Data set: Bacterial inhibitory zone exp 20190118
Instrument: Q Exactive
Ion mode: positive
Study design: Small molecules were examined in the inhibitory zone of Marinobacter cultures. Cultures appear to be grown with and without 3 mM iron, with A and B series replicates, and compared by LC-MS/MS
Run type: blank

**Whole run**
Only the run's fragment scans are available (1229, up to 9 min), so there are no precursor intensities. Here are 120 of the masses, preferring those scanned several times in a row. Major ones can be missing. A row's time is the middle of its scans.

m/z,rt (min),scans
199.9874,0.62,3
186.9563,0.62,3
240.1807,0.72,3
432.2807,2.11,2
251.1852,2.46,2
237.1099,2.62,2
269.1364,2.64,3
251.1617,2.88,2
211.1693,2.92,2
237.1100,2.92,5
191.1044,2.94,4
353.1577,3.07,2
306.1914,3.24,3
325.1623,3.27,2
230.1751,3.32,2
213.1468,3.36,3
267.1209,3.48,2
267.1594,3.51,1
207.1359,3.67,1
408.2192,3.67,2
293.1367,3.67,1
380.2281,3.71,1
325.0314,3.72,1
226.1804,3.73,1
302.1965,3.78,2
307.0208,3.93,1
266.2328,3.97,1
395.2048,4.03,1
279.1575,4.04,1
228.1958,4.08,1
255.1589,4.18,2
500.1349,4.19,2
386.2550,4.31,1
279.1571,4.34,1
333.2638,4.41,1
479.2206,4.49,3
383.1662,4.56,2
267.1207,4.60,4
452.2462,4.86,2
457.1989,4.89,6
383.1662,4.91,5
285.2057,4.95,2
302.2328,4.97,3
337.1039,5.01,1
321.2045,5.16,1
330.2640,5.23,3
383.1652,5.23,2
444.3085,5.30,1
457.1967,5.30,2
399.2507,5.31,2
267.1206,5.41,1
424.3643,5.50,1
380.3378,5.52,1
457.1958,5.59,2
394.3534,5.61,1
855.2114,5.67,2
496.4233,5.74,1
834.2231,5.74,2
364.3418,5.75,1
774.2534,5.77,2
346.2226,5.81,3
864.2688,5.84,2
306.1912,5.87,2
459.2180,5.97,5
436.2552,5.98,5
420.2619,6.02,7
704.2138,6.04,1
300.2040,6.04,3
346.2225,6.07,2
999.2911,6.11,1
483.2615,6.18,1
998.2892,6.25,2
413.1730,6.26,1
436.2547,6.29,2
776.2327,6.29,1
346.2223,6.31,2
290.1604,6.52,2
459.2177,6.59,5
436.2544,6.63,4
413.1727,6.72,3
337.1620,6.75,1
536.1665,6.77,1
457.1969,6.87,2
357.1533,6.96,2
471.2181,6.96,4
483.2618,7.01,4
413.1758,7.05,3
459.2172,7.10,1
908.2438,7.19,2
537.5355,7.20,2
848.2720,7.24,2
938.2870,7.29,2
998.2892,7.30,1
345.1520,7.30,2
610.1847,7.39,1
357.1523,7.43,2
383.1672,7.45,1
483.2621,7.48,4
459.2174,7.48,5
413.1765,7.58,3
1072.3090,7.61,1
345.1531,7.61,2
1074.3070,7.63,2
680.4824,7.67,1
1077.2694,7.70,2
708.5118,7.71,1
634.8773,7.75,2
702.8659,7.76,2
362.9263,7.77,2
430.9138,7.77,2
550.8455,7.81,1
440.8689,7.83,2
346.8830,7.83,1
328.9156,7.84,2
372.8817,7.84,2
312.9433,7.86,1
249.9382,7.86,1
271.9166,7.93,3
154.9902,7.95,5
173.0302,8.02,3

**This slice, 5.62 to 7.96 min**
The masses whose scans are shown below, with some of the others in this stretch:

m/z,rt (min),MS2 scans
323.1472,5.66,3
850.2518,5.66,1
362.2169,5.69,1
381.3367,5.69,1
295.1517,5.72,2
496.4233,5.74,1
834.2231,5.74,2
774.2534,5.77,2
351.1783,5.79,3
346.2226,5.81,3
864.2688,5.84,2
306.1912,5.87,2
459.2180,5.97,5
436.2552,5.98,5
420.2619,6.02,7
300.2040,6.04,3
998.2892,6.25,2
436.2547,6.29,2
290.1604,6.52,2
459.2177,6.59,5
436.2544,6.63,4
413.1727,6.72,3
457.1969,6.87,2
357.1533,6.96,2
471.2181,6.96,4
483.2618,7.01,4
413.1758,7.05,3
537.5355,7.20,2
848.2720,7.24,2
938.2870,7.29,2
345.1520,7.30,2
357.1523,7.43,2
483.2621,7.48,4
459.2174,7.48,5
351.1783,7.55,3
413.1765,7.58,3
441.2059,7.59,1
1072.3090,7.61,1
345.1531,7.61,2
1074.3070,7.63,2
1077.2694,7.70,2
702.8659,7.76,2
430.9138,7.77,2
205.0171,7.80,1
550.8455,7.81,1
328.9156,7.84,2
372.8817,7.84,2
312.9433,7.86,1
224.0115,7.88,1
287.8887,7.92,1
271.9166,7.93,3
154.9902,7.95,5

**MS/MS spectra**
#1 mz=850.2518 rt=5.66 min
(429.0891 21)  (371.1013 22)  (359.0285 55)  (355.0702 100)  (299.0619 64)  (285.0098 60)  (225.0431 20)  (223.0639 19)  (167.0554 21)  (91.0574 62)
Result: Likely siloxane background ion.

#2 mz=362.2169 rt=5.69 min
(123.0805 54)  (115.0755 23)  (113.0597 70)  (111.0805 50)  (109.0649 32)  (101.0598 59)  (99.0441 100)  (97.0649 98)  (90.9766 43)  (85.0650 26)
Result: Likely formula C17H28O7 ([M+NH4]+, ion C17H32NO7+).
Peak assignments: 115.0755: C6H11O2+ | 113.0597: C6H9O2+ | 111.0805: C7H11O+ | 109.0649: C7H9O+ | 101.0598: C5H9O2+ | 99.0441: C5H7O2+ | 97.0649: C6H9O+ | 85.0650: C5H9O+

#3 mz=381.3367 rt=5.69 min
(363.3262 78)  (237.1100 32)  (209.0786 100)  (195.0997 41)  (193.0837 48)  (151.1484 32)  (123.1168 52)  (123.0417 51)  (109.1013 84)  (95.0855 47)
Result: The ion is C24H45O3+.
Peak assignments: 363.3262: C24H43O2+ | 151.1484: C11H19+ | 123.1168: C9H15+ | 109.1013: C8H13+ | 95.0855: C7H11+

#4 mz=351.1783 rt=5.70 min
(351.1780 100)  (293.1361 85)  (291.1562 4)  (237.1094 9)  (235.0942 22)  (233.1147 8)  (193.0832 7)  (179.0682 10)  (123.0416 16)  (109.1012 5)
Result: Likely formula C17H28O6 ([M+Na]+, ion C17H28NaO6+).
Peak assignments: 351.1780: C17H28NaO6+ (precursor) | 293.1361: C14H22NaO5+ | 291.1562: C15H24NaO4+ | 237.1094: C11H18NaO4+ | 235.0942: C11H16NaO4+ | 233.1147: C12H18NaO3+ | 193.0832: C9H14NaO3+ | 109.1012: C8H13+

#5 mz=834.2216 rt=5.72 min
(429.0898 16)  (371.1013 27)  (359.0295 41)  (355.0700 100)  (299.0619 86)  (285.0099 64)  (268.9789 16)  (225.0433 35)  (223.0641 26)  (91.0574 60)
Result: Likely siloxane background ion.

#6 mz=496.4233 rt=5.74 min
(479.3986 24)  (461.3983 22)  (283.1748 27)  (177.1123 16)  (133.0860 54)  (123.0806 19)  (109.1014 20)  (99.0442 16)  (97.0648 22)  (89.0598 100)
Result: Likely formula C26H54O7 ([M+NH4]+, ion C26H58NO7+). This scan alone may not settle the call.
Chance of each structure for C26H54O7 [M+NH4]+: 3,6,9,12,15,18-Hexaoxadotriacontan-1-ol, CCCCCCCCCCCCCCOCCOCCOCCOCCOCCOCCO, p=0.28 | CCCCCCCCCCCCC(C)OCCOCCOCCOCCOCCOCCO (in silico), p=0.05 | none of these, p=0.67
Peak assignments: 283.1748: C12H27O7+ | 109.1014: C8H13+ | 99.0442: C5H7O2+ | 97.0648: C6H9O+

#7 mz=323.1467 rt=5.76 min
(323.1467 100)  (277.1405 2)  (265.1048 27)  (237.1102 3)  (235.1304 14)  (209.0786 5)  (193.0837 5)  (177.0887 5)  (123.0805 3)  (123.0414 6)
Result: Likely formula C15H24O6 ([M+Na]+, ion C15H24NaO6+).
Peak assignments: 323.1467: C15H24NaO6+ (precursor) | 277.1405: C14H22NaO4+ | 265.1048: C12H18NaO5+ | 237.1102: C11H18NaO4+ | 235.1304: C12H20NaO3+ | 209.0786: C9H14NaO4+ | 193.0837: C9H14NaO3+ | 177.0887: C9H14NaO2+

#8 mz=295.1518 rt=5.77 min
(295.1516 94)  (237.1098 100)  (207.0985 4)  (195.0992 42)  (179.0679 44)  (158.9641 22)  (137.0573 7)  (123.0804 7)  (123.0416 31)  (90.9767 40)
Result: Best ion formula, uncertain: C14H24NaO5+.
Peak assignments: 295.1516: C14H24NaO5+ (precursor) | 237.1098: C11H18NaO4+ | 207.0985: C10H16NaO3+ | 195.0992: C9H16NaO3+

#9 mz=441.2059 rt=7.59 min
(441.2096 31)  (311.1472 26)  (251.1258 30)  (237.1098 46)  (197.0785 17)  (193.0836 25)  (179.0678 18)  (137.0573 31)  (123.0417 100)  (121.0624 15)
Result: Reads as magnesium adduct ion (MgC17H34N2O8Na+).

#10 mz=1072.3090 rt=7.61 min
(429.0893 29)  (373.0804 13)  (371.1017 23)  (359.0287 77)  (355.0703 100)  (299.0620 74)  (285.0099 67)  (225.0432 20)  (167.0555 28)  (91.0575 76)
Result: Likely siloxane background ion.

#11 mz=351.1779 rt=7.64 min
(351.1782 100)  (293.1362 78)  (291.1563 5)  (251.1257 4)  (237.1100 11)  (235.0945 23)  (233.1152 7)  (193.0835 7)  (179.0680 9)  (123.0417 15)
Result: Likely formula C17H28O6 ([M+Na]+, ion C17H28NaO6+).
Peak assignments: 351.1782: C17H28NaO6+ (precursor) | 293.1362: C14H22NaO5+ | 291.1563: C15H24NaO4+ | 251.1257: C12H20NaO4+ | 237.1100: C11H18NaO4+ | 235.0945: C11H16NaO4+ | 233.1152: C12H18NaO3+ | 193.0835: C9H14NaO3+

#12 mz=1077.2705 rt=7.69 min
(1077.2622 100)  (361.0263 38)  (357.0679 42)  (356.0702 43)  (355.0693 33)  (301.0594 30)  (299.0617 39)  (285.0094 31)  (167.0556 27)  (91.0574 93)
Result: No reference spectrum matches. Formula: undetermined.

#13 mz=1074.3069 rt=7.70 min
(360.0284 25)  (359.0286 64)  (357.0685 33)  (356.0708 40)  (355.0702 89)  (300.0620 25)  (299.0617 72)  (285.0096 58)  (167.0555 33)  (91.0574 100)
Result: Likely siloxane background ion.

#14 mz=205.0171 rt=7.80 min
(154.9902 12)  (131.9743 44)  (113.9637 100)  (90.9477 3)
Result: Likely inorganic or metal-containing ion.

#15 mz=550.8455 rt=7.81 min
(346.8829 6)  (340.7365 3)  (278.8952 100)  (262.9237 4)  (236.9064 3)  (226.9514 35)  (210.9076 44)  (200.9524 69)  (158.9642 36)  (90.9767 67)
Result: Likely inorganic or metal-containing ion.

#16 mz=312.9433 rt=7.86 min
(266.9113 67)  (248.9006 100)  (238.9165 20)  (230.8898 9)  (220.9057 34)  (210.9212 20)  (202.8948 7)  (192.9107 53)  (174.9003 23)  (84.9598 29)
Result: Likely inorganic or metal-containing ion.

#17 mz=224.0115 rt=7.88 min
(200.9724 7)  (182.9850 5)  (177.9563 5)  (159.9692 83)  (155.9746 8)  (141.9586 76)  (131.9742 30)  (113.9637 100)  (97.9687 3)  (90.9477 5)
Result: Likely inorganic or metal-containing ion.

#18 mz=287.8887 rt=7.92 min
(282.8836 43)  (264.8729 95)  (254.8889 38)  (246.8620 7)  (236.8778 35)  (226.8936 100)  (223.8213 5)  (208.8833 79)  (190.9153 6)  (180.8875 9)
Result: Likely inorganic or metal-containing ion.

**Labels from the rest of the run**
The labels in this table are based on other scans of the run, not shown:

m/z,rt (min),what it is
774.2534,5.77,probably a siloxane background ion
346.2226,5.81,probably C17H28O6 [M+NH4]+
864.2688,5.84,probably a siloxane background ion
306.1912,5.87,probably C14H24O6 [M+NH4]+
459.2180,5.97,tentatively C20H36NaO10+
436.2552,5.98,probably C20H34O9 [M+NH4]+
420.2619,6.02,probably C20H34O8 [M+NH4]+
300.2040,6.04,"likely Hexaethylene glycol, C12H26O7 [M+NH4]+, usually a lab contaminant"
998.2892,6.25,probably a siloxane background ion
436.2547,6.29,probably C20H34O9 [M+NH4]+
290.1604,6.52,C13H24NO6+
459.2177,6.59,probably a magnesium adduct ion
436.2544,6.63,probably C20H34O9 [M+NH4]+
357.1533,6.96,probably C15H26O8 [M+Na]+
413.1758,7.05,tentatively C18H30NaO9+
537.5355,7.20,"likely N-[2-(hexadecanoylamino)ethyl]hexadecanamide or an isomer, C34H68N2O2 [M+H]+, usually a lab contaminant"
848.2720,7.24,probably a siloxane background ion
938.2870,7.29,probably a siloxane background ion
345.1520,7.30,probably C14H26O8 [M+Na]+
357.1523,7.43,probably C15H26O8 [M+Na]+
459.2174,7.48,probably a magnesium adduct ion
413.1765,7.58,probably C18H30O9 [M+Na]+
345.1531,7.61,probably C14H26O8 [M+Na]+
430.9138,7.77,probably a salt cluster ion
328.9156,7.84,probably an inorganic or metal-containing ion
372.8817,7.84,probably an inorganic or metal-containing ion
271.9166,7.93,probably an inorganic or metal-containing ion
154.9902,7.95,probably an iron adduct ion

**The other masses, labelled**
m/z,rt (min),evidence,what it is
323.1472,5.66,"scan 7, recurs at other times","probably C15H24O6 [M+Na]+ (perhaps background, or a peak's tail)"
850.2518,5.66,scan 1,probably a siloxane background ion
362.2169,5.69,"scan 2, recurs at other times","probably C17H28O7 [M+NH4]+ (perhaps background, or a peak's tail)"
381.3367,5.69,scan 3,C24H45O3+
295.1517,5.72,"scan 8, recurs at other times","tentatively C14H24NaO5+ (perhaps background, or a peak's tail)"
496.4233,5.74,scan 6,probably C26H54O7 [M+NH4]+
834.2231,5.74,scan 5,probably a siloxane background ion
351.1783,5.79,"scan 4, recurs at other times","probably C17H28O6 [M+Na]+ (perhaps background, or a peak's tail)"
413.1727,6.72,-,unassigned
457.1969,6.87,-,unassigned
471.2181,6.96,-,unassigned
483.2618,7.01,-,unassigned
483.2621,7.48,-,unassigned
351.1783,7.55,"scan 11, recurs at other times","probably C17H28O6 [M+Na]+ (perhaps background, or a peak's tail)"
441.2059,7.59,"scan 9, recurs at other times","probably a magnesium adduct ion (perhaps background, or a peak's tail)"
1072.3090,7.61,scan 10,probably a siloxane background ion
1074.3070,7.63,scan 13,probably a siloxane background ion
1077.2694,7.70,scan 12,unassigned
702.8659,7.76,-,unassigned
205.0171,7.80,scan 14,probably an inorganic or metal-containing ion
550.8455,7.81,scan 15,probably an inorganic or metal-containing ion
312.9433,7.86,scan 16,probably an inorganic or metal-containing ion
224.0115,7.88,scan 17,probably an inorganic or metal-containing ion
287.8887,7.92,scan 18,probably an inorganic or metal-containing ion